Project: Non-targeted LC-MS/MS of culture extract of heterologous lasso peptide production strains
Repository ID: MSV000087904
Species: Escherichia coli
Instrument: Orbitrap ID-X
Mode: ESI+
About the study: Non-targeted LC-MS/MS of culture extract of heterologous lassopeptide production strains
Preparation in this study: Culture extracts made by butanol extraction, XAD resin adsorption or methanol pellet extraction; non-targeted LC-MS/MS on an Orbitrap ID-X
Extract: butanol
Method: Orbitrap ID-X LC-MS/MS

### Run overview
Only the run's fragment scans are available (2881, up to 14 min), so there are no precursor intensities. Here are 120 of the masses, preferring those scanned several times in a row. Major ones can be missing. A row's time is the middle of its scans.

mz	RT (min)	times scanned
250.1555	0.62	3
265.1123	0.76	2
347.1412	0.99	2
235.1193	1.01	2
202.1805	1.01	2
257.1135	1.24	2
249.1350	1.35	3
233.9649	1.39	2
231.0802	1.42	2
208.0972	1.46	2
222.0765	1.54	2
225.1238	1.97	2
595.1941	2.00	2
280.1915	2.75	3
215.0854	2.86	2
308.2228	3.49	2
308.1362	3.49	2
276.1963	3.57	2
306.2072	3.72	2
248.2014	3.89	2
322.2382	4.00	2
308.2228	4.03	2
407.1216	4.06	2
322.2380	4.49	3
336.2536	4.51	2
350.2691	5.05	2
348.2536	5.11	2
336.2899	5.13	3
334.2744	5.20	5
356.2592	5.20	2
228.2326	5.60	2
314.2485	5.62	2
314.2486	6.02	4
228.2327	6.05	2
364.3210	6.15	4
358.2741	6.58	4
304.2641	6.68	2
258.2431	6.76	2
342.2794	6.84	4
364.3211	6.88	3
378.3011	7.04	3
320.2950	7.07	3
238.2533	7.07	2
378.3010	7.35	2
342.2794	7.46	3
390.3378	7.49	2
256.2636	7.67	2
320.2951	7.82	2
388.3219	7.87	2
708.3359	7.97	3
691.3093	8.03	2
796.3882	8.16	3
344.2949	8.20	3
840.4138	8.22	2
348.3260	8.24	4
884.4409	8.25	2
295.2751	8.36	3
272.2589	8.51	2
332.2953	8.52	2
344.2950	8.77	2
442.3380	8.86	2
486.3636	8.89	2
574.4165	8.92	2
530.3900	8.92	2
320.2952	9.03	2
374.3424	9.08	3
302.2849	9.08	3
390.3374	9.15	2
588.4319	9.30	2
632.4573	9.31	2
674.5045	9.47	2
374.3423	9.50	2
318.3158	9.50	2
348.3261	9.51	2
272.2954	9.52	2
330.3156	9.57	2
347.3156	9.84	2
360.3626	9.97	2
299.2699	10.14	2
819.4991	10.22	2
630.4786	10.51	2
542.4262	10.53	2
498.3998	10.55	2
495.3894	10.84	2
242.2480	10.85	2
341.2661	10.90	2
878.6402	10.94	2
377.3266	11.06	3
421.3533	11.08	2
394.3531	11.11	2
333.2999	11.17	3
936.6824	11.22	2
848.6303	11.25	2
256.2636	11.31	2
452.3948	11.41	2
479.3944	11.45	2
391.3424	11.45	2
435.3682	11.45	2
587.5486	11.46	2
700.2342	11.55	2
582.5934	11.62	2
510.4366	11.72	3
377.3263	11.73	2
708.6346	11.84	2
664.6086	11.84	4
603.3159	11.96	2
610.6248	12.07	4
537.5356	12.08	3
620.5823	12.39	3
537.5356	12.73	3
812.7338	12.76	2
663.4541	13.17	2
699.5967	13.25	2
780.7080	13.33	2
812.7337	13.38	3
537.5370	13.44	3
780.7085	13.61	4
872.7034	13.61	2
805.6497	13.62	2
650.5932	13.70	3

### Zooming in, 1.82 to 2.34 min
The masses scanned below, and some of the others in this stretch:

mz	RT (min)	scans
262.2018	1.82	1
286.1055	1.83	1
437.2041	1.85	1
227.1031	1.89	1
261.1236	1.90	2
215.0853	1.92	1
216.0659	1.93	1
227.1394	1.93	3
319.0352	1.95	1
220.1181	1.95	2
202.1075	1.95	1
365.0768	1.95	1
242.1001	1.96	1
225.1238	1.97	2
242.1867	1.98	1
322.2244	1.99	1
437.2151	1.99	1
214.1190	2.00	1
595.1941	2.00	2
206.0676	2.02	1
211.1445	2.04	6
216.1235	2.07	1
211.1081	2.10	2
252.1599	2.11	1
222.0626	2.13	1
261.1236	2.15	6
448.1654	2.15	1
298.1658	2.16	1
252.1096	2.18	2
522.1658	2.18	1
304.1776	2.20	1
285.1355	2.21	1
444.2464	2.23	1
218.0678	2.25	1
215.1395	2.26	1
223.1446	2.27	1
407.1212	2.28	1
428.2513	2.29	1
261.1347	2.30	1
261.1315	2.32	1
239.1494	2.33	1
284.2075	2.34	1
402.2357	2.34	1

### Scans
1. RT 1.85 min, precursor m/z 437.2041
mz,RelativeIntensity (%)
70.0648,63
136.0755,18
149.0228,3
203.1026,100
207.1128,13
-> Fragment formulas: 203.1026 C8H15N2O4+, 70.0648 C4H8N+. Likely formula C20H28N4O7 ([M+H]+, ion C20H29N4O7+). Likely class: Polypeptides.
Candidates for C20H28N4O7 [M+H]+, with the chance of each:
CC(NC(=O)C(N)Cc1ccc(O)cc1)C(=O)N1CCCC1C(=O)NC(CO)C(=O)O (in silico) 10%
CC(N)C(=O)NC(Cc1ccc(O)cc1)C(=O)N1CCCC1C(=O)NC(CO)C(=O)O (in silico) 6%
other 84%

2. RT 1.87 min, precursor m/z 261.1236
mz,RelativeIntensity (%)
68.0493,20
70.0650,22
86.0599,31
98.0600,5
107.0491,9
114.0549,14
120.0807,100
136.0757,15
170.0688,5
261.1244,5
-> Likely formula C14H16N2O3 ([M+H]+, ion C14H17N2O3+). Likely class: Carboxylic acids and derivatives.

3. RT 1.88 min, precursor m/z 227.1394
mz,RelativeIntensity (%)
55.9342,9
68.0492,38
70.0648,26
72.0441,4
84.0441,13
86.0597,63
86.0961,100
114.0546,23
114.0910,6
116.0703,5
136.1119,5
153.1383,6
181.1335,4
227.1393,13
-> Fragment formulas: 86.0961 C5H12N+, 86.0597 C4H8NO+, 68.0492 C4H6N+. Likely formula C11H18N2O3 ([M+H]+, ion C11H19N2O3+).
Candidates for C11H18N2O3 [M+H]+, with the chance of each:
CC(C)CC1NC(=O)C2C(O)CCN2C1=O 7%
cyclo(2-Hydroxy-Pro-Leu), CC(C)CC1NC(=O)C2(O)CCCN2C1=O 7%
other 86%

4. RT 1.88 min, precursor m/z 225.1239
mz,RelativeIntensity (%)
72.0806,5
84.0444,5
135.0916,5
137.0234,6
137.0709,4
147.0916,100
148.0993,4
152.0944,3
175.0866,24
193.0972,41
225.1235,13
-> Likely formula C11H16N2O3 ([M+H]+, ion C11H17N2O3+).

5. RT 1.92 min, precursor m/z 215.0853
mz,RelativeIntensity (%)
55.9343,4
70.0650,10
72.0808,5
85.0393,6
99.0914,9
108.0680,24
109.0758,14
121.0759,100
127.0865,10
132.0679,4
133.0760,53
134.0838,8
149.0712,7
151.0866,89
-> Likely formula C9H14N2O2S ([M+H]+, ion C9H15N2O2S+).

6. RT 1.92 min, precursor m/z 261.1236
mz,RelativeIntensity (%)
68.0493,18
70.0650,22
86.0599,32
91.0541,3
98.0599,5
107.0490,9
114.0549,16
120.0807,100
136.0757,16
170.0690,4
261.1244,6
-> Likely formula C14H16N2O3 ([M+H]+, ion C14H17N2O3+). Likely class: Carboxylic acids and derivatives.

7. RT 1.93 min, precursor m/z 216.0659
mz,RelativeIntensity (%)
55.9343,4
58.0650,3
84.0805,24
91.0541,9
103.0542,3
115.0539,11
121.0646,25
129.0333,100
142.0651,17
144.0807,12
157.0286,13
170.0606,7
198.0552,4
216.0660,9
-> Composition C12H10NO3+; not identified further.

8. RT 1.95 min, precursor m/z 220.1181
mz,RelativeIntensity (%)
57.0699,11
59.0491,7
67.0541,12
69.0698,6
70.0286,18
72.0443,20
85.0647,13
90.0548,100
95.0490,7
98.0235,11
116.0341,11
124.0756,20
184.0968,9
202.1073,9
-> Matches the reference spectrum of pantothenic acid. Formula C9H17NO5, ion [M+H]+, structure CC(C)(CO)C(O)C(=O)NCCC(=O)O.

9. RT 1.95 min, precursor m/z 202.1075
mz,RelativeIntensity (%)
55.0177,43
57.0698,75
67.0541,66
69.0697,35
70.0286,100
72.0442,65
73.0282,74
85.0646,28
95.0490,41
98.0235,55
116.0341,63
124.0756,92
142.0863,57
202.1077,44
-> Appears at about the same time as scan 8, and together they fit one molecule, C9H17NO5, as [M+H]+ there and [M+H-H2O]+ here. That would make the ion C9H16NO4+.

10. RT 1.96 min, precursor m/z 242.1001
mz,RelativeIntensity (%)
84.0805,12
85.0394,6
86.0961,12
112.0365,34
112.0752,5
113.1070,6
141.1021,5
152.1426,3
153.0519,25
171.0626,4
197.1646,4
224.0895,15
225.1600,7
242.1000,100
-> Elutes with scan 8, and the two masses fit one molecule, C9H17NO5, as [M+H]+ there and [M+Na]+ here. Losses from the precursor: H2O to 224.0895. Assigned product ions: 153.0519 C6H10NaO3+, 112.0365 C3H7NNaO2+. Likely pantothenic acid, CC(C)(CO)C(O)C(=O)NCCC(=O)O (C9H17NO5, [M+Na]+).
Candidates for C9H17NO5 [M+Na]+, with the chance of each:
pantothenic acid, CC(C)(CO)C(O)C(=O)NCCC(=O)O 76%
3-[(2,4-dihydroxy-4-methylpentanoyl)amino]propanoic acid, CC(C)(O)CC(O)C(=O)NCCC(=O)O 6%
CC(C)(CO)C(O)C(=O)OCCC(N)=O 5%
other 13%

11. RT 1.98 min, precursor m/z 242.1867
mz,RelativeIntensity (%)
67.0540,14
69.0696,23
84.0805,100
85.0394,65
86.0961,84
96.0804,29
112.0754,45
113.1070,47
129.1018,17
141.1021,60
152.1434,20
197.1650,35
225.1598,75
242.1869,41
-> Peaks explained: 225.1598 C12H21N2O2+, 86.0961 C5H12N+, 84.0805 C5H10N+. Likely formula C12H23N3O2 ([M+H]+, ion C12H24N3O2+).
Candidates for C12H23N3O2 [M+H]+, with the chance of each:
3-(4-aminobutyl)-6-(2-methylpropyl)piperazine-2,5-dione, CC(C)CC1NC(=O)C(CCCCN)NC1=O 34%
3-(4-aminobutyl)-6-[(2S)-butan-2-yl]piperazine-2,5-dione, CCC(C)C1NC(=O)C(CCCCN)NC1=O (in silico) 12%
other 54%

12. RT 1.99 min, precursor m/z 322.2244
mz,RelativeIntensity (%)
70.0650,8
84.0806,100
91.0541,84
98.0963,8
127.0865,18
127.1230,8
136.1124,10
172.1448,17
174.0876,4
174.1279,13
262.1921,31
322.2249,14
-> Best ion formula, uncertain: C16H28N5O2+. Another ion of the same compound would help confirm this.

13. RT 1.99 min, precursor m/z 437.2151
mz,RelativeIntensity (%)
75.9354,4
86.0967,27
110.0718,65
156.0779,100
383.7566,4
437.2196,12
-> Composition C19H29N6O6+; not identified further.

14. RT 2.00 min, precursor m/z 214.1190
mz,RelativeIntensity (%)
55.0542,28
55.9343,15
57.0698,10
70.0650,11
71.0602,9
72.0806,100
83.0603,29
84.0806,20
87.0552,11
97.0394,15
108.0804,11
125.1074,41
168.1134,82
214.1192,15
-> Peaks explained: 168.1134 C8H14N3O+, 72.0806 C4H10N+. Likely formula C9H15N3O3 ([M+H]+, ion C9H16N3O3+).

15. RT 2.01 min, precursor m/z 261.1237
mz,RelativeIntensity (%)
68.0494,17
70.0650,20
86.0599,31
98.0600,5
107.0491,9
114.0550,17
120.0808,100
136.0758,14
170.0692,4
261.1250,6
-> Likely formula C14H16N2O3 ([M+H]+, ion C14H17N2O3+).

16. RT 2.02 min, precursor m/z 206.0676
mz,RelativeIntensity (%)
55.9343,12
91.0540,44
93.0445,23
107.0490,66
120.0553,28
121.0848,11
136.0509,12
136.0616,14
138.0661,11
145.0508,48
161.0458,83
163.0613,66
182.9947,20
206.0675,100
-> Fragment formulas: 163.0613 C7H7N4O+, 161.0458 C7H5N4O+. Likely formula C8H7N5O2 ([M+H]+, ion C8H8N5O2+).
Candidates for C8H7N5O2 [M+H]+, with the chance of each:
6-acetyl-2-amino-3H-pteridin-4-one, CC(=O)c1cnc2nc(N)[nH]c(=O)c2n1 14%
fpreQ1, NC1=NC(=O)C2=C(CNC=O)C=NC2=N1 4%
other 82%

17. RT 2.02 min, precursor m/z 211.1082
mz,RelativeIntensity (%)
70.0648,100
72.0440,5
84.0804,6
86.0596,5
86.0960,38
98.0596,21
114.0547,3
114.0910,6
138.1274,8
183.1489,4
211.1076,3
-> Likely formula C10H14N2O3 ([M+H]+, ion C10H15N2O3+).
Candidates for C10H14N2O3 [M+H]+, with the chance of each:
Cyclic-Pro-hyp, O=C1C2CC(O)CN2C(=O)C2CCCN12 35%
other 65%

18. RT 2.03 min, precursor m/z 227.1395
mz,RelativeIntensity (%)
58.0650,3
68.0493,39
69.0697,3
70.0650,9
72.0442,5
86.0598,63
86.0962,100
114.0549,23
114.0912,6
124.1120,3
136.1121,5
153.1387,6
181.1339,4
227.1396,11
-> Level 3: C11H18N2O3 | [M+H]+ | cyclo(L-Leu-L-4-Hyp) or isomer | CC(C)CC1NC(=O)C2CC(O)CN2C1=O

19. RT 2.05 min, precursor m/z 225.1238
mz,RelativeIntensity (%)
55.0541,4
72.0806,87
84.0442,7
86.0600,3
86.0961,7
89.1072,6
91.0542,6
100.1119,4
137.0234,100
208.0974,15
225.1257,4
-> Losses from the precursor: NH3 to 208.0974. [M+H]+ of C11H16N2O3; a weak lead is N-(4-aminobutyl)-2,5-dihydroxybenzamide, NCCCCNC(=O)c1cc(O)ccc1O or something close to it. Likely class: Benzene and substituted derivatives.
Candidates for C11H16N2O3 [M+H]+, with the chance of each:
N-(4-aminobutyl)-2,5-dihydroxybenzamide, NCCCCNC(=O)c1cc(O)ccc1O 45%
Aminochelin, NCCCCNC(=O)c1cccc(O)c1O 10%
N-(1-aminobutyl)-2,3-dihydroxybenzamide, CCCC(N)NC(=O)c1cccc(O)c1O 7%
other 38%

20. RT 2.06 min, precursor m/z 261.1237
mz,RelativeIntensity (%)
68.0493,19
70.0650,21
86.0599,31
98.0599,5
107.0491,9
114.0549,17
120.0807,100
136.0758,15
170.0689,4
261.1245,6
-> Fragment formulas: 120.0807 C8H10N+, 86.0599 C4H8NO+, 70.0650 C4H8N+, 68.0493 C4H6N+. Likely formula C14H16N2O3 ([M+H]+, ion C14H17N2O3+).

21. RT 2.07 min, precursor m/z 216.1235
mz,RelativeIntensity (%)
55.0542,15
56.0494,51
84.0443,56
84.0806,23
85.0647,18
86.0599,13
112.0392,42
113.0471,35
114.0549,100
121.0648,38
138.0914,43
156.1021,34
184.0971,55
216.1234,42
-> Composition C10H18NO4+; not identified further.

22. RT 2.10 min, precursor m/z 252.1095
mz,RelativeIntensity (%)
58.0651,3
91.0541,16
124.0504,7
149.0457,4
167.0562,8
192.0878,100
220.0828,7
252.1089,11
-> Assigned ions: 192.0878 C8H10N5O+, 167.0562 C6H7N4O2+, 91.0541 C7H7+. Likely formula C10H13N5O3 ([M+H]+, ion C10H14N5O3+).

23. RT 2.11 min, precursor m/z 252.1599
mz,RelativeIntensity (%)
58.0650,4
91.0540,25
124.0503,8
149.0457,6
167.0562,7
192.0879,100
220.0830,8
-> Best ion formula, uncertain: C14H22NO3+. This scan alone may not settle the call. Much of the strong signal is not assigned to this ion.

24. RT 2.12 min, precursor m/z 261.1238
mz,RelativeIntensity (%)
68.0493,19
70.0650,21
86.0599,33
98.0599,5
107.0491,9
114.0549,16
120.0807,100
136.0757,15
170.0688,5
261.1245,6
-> Likely formula C14H16N2O3 ([M+H]+, ion C14H17N2O3+).

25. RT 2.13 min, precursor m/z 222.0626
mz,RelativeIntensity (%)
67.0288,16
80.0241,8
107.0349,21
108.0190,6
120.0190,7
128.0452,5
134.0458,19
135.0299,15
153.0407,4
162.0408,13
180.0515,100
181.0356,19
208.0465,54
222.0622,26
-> Fragment formulas: 208.0465 C7H6N5O3+, 180.0515 C6H6N5O2+. Composition C8H8N5O3+; not identified further.

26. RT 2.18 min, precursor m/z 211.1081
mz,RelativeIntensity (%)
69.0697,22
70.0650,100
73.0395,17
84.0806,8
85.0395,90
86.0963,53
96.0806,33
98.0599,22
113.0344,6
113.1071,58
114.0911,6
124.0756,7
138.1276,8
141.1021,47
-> Composition C10H15N2O3+; not identified further.

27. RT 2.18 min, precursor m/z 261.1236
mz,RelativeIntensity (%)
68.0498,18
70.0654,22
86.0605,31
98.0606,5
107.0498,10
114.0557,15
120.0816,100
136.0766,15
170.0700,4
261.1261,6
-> cyclo(tyrosyl-prolyl), O=C1NC(Cc2ccc(O)cc2)C(=O)N2CCCC12 or a close isomer (C14H16N2O3, [M+H]+). This scan alone may not settle the call.

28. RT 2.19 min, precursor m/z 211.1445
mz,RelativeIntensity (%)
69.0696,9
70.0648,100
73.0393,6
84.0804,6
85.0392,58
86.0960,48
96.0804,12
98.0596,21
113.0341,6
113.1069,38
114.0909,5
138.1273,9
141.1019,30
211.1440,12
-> Likely formula C11H18N2O2 ([M+H]+, ion C11H19N2O2+).
Candidates for C11H18N2O2 [M+H]+, with the chance of each:
Cyclo(proline-leucine), CC(C)CC1NC(=O)C2CCCN2C1=O 22%
other 78%

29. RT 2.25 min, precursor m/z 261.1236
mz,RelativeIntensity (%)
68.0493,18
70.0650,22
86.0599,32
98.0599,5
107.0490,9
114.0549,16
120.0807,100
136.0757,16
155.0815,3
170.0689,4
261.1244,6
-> Likely formula C14H16N2O3 ([M+H]+, ion C14H17N2O3+).

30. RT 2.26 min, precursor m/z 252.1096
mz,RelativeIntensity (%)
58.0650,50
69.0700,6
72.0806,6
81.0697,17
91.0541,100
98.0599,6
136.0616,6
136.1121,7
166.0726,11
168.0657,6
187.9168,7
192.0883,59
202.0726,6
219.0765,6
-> Fragment formulas: 192.0883 C8H10N5O+, 91.0541 C7H7+, 81.0697 C6H9+, 58.0650 C3H8N+. Likely formula C10H13N5O3 ([M+H]+, ion C10H14N5O3+).

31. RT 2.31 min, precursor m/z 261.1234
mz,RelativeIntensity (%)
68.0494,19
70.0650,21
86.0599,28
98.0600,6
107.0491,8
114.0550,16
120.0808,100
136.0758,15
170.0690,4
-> Assigned ions: 136.0758 C8H10NO+, 120.0808 C8H10N+, 114.0550 C5H8NO2+, 86.0599 C4H8NO+, 70.0650 C4H8N+, 68.0494 C4H6N+. Likely formula C14H16N2O3 ([M+H]+, ion C14H17N2O3+).

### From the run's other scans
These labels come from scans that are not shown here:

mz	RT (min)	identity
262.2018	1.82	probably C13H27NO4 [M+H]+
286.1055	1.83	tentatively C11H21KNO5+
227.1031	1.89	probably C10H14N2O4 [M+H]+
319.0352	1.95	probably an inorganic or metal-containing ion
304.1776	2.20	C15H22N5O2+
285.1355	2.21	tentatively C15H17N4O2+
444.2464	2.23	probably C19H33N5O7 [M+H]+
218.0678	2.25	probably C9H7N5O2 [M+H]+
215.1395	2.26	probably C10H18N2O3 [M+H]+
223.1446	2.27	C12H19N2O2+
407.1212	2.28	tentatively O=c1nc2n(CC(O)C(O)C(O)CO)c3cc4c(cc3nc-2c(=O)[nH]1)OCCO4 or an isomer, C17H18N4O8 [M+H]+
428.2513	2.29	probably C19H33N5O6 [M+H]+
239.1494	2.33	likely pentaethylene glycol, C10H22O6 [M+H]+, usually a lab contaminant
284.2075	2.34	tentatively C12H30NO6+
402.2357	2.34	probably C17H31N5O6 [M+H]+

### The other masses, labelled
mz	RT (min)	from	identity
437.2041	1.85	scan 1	probably C20H28N4O7 [M+H]+
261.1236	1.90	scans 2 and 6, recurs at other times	probably C14H16N2O3 [M+H]+ (perhaps background, or a peak's tail)
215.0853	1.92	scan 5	probably C9H14N2O2S [M+H]+
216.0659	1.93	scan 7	C12H10NO3+
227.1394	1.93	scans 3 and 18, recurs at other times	tentatively cyclo(L-Leu-L-4-Hyp) or an isomer, C11H18N2O3 [M+H]+ (perhaps background, or a peak's tail)
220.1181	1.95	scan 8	putatively pantothenic acid, C9H17NO5 [M+H]+
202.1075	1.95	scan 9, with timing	probably [M+H-H2O]+ of the molecule that gives 220.1181 (putatively pantothenic acid)
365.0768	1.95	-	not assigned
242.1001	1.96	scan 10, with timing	probably [M+Na]+ of the molecule that gives 220.1181 (putatively pantothenic acid)
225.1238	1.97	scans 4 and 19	tentatively N-(4-aminobutyl)-2,5-dihydroxybenzamide or an isomer, C11H16N2O3 [M+H]+
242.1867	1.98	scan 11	probably C12H23N3O2 [M+H]+
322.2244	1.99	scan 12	tentatively C16H28N5O2+
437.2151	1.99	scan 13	C19H29N6O6+
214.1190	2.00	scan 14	probably C9H15N3O3 [M+H]+
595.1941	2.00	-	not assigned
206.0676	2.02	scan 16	probably C8H7N5O2 [M+H]+
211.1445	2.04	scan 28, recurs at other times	probably C11H18N2O2 [M+H]+ (perhaps background, or a peak's tail)
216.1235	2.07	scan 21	C10H18NO4+
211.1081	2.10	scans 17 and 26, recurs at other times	probably C10H14N2O3 [M+H]+ (perhaps background, or a peak's tail)
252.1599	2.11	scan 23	tentatively C14H22NO3+ (the spectrum may be mixed)
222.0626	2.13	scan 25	C8H8N5O3+
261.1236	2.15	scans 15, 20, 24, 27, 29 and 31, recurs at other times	likely cyclo(tyrosyl-prolyl) or an isomer, C14H16N2O3 [M+H]+ (perhaps background, or a peak's tail)
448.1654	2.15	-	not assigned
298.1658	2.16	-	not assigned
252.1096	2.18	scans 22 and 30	probably C10H13N5O3 [M+H]+
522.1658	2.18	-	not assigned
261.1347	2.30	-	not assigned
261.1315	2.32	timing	probably [M+Na]+ of the molecule that gives 239.1494 (likely pentaethylene glycol), usually a lab contaminant

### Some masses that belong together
- At 1.95 min, 3 masses probably come from one molecule, putatively pantothenic acid (C9H17NO5): 220.1181 [M+H]+, 242.1001 [M+Na]+ and 202.1075 [M+H-H2O]+.
- At 2.33 min, 2 masses probably come from one molecule, likely pentaethylene glycol (C10H22O6), usually a lab contaminant: 239.1494 [M+H]+ and 261.1315 [M+Na]+.